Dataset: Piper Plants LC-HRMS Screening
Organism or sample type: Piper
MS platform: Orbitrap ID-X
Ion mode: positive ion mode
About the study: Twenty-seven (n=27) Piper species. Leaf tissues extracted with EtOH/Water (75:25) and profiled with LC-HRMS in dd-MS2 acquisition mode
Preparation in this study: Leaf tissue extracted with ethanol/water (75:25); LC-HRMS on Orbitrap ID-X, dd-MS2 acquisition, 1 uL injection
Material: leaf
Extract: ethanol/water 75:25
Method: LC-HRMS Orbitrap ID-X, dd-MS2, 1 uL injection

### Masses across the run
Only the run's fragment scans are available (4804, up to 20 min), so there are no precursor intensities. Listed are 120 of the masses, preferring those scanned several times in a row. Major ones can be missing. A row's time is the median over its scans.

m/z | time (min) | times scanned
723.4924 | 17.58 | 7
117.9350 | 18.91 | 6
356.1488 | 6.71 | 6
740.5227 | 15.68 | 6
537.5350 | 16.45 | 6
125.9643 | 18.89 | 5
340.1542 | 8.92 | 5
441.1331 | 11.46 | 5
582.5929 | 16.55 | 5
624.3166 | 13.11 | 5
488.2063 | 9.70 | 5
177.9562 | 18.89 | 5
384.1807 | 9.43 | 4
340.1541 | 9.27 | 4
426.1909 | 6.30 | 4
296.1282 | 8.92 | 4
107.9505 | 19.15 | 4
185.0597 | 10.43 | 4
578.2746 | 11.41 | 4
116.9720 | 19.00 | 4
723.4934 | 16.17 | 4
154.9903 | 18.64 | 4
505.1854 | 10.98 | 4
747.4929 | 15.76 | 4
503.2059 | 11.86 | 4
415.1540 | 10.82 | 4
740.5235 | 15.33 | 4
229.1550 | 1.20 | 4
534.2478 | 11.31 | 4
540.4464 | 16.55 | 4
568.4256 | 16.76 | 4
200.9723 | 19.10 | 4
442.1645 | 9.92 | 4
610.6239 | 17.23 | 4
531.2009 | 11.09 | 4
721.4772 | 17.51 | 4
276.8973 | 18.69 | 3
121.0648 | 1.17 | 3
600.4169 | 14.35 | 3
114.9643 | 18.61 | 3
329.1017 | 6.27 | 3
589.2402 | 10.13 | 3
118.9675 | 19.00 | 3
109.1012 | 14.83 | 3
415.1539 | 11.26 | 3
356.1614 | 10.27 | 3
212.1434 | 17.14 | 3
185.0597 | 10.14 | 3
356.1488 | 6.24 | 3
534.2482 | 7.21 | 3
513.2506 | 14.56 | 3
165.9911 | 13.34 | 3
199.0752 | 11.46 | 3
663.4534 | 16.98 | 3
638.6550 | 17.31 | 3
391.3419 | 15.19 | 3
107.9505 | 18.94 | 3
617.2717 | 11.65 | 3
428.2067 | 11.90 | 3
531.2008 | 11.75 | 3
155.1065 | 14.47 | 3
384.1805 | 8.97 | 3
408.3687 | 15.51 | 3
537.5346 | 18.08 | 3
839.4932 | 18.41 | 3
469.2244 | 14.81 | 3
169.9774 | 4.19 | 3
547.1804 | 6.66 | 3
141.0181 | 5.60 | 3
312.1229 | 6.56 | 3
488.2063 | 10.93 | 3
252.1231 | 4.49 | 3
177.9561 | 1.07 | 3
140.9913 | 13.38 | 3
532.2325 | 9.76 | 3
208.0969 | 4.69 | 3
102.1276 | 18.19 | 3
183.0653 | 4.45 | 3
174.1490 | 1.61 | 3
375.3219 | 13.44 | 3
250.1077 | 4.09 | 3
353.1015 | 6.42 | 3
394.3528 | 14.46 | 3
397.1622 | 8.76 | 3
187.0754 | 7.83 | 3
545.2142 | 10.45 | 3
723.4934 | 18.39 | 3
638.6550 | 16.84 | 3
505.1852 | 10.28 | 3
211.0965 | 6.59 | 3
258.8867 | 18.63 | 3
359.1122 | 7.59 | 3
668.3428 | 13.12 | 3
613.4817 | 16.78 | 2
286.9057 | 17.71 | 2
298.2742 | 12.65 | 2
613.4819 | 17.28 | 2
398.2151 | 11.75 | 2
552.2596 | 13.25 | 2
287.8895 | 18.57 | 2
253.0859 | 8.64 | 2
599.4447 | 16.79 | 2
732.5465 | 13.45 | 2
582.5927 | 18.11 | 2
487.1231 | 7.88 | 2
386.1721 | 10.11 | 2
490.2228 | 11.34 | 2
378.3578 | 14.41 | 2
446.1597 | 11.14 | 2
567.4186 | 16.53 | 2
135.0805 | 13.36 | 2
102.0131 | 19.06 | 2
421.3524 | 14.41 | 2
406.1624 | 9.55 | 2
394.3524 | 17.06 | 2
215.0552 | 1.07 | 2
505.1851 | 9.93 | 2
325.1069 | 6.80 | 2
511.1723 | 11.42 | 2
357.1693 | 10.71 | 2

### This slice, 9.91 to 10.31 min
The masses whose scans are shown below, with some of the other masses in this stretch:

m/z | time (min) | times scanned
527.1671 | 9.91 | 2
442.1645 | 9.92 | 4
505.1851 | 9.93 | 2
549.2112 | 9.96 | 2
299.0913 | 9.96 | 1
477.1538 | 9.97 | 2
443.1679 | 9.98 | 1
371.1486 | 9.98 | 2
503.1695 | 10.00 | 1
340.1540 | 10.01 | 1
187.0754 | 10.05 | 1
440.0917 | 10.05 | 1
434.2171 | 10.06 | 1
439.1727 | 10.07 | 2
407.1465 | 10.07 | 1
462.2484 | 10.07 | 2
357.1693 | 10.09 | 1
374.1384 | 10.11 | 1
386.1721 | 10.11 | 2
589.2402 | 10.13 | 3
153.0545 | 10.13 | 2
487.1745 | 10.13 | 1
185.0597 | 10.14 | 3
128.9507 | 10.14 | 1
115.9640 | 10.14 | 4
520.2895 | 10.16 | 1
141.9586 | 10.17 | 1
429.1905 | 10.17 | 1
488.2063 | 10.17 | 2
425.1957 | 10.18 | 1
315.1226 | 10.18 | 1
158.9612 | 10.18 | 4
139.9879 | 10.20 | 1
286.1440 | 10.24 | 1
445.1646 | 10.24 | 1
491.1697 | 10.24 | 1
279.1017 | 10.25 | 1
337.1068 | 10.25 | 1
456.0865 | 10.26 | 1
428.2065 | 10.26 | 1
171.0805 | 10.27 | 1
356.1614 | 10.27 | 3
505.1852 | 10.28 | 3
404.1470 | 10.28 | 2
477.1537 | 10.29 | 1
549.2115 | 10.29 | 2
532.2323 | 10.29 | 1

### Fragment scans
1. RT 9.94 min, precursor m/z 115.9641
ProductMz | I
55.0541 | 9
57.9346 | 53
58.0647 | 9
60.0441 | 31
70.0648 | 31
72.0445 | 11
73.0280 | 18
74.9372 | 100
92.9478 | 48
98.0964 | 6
Reads as nickel adduct ion (NiC2H4NO+).

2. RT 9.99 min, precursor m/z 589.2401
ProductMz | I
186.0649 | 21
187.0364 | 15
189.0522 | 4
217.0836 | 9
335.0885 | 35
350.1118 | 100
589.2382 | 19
C32H38NaO9+; most likely C32H38O9 as [M+Na]+. No structure assigned.
Assigned peaks: 589.2382 = C32H38NaO9+ (precursor); 350.1118 = C19H19NaO5+•; 335.0885 = C18H16NaO5+; 217.0836 = C11H14NaO3+; 187.0364 = C9H8NaO3+; 186.0649 = C10H11NaO2+•

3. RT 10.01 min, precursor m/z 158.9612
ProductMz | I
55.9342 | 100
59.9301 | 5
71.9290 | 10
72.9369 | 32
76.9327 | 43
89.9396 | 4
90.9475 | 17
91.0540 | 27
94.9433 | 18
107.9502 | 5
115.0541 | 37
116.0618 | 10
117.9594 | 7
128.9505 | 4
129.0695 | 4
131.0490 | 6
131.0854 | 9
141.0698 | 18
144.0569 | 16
Reads as inorganic or metal-containing ion.

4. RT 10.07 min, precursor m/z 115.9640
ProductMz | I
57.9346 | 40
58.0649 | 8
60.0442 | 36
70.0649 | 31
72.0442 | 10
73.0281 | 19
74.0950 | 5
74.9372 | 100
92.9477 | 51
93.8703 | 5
Reads as nickel adduct ion (NiC2H4NO+).

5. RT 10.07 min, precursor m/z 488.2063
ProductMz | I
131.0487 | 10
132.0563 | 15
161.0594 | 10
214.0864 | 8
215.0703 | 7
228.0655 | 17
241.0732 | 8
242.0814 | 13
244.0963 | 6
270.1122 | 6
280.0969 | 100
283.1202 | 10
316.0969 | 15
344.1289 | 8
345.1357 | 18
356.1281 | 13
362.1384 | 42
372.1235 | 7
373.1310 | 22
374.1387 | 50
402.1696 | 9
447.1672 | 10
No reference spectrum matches. Tentative formulas, best first: C29H30NO6+ 0.79. If C29H30NO6+: fragment formulas: 402.1696 C25H24NO4+, 374.1387 C23H20NO4+, 362.1384 C22H20NO4+, 356.1281 C23H18NO3+, 316.0969 C20H14NO3+, 280.0969 C17H14NO3+, 270.1122 C16H16NO3+, 244.0963 C14H14NO3+, 242.0814 C14H12NO3+, 228.0655 C13H10NO3+, 215.0703 C13H11O3+, 214.0864 C13H12NO2+, 161.0594 C10H9O2+, 131.0487 C9H7O+.

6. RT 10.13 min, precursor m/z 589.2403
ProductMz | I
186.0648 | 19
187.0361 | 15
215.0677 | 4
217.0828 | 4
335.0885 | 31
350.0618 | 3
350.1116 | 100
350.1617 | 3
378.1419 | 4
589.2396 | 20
C32H38NaO9+; most likely C32H38O9 as [M+Na]+. No structure assigned.
Assigned peaks: 589.2396 = C32H38NaO9+ (precursor); 350.1116 = C19H19NaO5+•; 335.0885 = C18H16NaO5+; 217.0828 = C11H14NaO3+; 215.0677 = C11H12NaO3+; 187.0361 = C9H8NaO3+; 186.0648 = C10H11NaO2+•

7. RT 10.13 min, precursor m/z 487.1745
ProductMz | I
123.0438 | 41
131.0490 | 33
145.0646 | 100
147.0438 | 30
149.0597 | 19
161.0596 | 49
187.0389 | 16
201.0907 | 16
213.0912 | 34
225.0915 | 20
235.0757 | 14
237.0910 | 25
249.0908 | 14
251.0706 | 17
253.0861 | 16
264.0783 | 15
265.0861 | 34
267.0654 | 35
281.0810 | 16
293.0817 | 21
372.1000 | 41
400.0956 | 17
Reads as calcium adduct ion (CaC17H37NO10S+).

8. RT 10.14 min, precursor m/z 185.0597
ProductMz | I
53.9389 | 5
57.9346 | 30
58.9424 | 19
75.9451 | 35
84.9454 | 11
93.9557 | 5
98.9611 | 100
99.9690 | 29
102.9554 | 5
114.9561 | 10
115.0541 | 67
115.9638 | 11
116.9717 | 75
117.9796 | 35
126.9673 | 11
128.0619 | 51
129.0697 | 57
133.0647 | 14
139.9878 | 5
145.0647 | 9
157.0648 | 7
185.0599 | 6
Ion formula probably C12H9O2+. Much of the strong signal is not assigned to this ion.

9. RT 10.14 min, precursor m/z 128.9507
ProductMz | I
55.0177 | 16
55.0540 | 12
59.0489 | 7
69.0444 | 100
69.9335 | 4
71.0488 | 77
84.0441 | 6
Ion formula probably C2H3Cl2O2+. This spectrum alone may not be enough to confirm it. Much of the strong signal is not assigned to this ion.

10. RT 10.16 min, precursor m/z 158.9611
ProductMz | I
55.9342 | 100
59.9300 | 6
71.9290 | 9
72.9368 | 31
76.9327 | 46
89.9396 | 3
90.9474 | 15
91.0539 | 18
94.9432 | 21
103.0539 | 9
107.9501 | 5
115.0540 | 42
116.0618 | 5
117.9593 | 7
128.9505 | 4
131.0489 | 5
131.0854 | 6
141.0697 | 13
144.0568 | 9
Reads as inorganic or metal-containing ion.

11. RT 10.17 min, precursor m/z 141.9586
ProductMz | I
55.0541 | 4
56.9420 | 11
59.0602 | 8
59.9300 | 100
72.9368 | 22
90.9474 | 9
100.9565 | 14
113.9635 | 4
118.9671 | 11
Reads as inorganic or metal-containing ion.

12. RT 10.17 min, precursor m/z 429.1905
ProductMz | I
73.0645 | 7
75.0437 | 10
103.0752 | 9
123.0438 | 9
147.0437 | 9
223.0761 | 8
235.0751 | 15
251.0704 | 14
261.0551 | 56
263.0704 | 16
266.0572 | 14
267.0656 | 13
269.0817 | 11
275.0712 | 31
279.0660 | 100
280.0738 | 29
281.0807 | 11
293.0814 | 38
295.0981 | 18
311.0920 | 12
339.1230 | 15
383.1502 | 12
Ion formula probably C24H29O7+. This scan alone may not settle the call. Much of the strong signal is not assigned to this ion.

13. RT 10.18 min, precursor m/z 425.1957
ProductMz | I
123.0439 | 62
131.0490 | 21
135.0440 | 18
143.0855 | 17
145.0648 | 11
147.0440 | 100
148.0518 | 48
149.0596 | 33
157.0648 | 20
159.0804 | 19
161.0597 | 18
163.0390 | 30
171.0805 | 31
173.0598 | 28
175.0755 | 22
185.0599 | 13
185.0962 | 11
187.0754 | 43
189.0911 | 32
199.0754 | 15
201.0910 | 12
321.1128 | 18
Ion formula C25H29O6+; adduct and structure open.
Assigned peaks: 201.0910 = C13H13O2+; 199.0754 = C13H11O2+; 189.0911 = C12H13O2+; 187.0754 = C12H11O2+; 185.0962 = C13H13O+; 185.0599 = C12H9O2+; 175.0755 = C11H11O2+; 173.0598 = C11H9O2+; 171.0805 = C12H11O+; 163.0390 = C9H7O3+; 161.0597 = C10H9O2+; 159.0804 = C11H11O+; 157.0648 = C11H9O+; 149.0596 = C9H9O2+; 148.0518 = C9H8O2+•; 147.0440 = C9H7O2+; 145.0648 = C10H9O+; 143.0855 = C11H11+; 135.0440 = C8H7O2+; 131.0490 = C9H7O+; 123.0439 = C7H7O2+

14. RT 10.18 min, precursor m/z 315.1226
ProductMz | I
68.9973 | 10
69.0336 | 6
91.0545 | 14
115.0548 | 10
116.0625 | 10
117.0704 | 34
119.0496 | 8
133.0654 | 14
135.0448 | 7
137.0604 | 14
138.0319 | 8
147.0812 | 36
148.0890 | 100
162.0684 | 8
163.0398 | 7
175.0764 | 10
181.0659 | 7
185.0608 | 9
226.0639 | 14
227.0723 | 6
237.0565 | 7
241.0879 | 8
Ion formula probably C18H19O5+. This ion alone may not settle the call.

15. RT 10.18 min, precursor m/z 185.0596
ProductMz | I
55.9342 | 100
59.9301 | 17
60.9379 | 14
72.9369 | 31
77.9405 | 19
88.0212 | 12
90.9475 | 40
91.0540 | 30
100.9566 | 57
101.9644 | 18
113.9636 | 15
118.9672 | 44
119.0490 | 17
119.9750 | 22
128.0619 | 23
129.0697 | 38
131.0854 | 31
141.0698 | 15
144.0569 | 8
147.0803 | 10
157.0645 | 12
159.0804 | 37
Ion formula probably C12H9O2+. Much of the strong signal is not assigned to this ion.

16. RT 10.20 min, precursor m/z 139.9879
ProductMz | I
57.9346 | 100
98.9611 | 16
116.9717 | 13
Reads as inorganic or metal-containing ion.

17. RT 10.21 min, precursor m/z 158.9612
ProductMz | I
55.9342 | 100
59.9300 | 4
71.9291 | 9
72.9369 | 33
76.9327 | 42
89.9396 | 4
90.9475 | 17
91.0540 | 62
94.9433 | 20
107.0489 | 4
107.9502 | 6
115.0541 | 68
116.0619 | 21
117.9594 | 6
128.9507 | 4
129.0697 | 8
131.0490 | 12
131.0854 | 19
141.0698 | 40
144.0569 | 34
Reads as inorganic or metal-containing ion. This scan alone may not settle the call.

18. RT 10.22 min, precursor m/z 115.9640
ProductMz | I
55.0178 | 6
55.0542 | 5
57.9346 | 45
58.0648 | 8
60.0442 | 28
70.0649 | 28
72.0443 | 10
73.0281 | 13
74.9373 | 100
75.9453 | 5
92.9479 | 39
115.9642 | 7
Reads as nickel adduct ion (NiC2H4NO+).

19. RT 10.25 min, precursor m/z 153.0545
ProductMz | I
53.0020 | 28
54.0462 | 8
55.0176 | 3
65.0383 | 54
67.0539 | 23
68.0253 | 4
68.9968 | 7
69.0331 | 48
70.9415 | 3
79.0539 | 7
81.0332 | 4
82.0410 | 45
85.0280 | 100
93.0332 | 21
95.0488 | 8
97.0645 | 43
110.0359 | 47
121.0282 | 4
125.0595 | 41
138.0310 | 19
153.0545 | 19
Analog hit: Syringic acid | COc1cc(C(=O)O)cc(OC)c1O | [M+H-H2O]+ | delta -27.9949 | -CO. That gives C8H9O3+. The formula is firmer than the structure.
Assigned peaks: 153.0545 = C8H9O3+ (precursor); 138.0310 = C7H6O3+•; 125.0595 = C7H9O2+ loss of CO; 110.0359 = C6H6O2+•; 97.0645 = C6H9O+ loss of C2O2; 95.0488 = C6H7O+ loss of C2H2O2; 93.0332 = C6H5O+ loss of C2H4O2; 85.0280 = C4H5O2+ loss of C4H4O; 79.0539 = C6H7+ loss of C2H2O3; 69.0331 = C4H5O+ loss of C4H4O2; 67.0539 = C5H7+ loss of C3H2O3; 65.0383 = C5H5+ loss of C3H4O3; 55.0176 = C3H3O+ loss of C5H6O2

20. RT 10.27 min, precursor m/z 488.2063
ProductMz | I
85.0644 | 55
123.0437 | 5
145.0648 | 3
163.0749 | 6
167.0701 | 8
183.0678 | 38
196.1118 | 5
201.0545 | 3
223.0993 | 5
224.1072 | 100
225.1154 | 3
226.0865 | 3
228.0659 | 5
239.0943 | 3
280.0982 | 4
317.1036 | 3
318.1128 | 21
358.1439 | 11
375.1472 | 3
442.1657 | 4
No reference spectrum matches. Tentative formulas, best first: C21H34N3O8S+ 0.38. Small ions: 167.0701 C9H11O3+, 85.0644 C5H9O+.

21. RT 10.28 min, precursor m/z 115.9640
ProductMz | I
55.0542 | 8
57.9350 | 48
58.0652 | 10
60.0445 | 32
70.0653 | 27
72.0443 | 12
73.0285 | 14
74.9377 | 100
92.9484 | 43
Reads as nickel adduct ion (NiC2H4NO+).

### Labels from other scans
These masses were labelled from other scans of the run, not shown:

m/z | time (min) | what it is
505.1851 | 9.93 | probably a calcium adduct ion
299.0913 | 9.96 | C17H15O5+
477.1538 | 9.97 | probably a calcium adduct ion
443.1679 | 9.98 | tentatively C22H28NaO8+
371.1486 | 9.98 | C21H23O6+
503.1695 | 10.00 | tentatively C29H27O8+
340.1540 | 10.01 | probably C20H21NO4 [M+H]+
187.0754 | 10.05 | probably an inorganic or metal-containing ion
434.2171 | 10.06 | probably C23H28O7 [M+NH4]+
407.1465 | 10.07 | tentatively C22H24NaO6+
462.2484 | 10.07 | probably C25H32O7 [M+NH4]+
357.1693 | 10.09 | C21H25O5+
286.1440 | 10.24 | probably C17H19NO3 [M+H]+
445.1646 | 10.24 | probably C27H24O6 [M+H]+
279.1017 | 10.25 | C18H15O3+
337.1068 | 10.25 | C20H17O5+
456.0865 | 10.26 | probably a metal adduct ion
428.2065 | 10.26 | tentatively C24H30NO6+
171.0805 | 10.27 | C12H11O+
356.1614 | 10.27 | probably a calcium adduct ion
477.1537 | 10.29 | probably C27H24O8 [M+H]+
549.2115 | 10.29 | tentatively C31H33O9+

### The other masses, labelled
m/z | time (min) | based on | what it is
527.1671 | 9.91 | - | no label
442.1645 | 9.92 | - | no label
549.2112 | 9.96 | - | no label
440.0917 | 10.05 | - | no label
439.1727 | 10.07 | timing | probably [M+Na]+ of the molecule that gives 434.2171 (C23H28O7)
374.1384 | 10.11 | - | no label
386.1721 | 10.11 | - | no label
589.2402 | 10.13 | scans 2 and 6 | probably C32H38O9 [M+Na]+
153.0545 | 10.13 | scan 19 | C8H9O3+
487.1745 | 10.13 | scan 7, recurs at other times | probably a calcium adduct ion (perhaps background, or a peak's tail)
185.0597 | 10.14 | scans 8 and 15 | tentatively C12H9O2+ (the spectrum may be mixed)
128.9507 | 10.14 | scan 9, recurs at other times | tentatively C2H3Cl2O2+ (the spectrum may be mixed) (perhaps background, or a peak's tail)
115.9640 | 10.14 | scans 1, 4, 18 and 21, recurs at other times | probably a nickel adduct ion (perhaps background, or a peak's tail)
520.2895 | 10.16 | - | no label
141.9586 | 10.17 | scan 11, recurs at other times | probably an inorganic or metal-containing ion (perhaps background, or a peak's tail)
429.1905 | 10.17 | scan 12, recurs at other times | tentatively C24H29O7+ (the spectrum may be mixed) (perhaps background, or a peak's tail)
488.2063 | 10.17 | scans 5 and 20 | no label
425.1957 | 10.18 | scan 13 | C25H29O6+
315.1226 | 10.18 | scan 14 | tentatively C18H19O5+
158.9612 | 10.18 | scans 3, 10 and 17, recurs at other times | probably an inorganic or metal-containing ion (perhaps background, or a peak's tail)
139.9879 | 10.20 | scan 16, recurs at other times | probably an inorganic or metal-containing ion (perhaps background, or a peak's tail)
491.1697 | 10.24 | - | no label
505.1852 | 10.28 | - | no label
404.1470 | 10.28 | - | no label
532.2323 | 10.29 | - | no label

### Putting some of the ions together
- At 10.06 min, 2 masses probably come from one molecule, C23H28O7: 434.2171 [M+NH4]+ and 439.1727 [M+Na]+.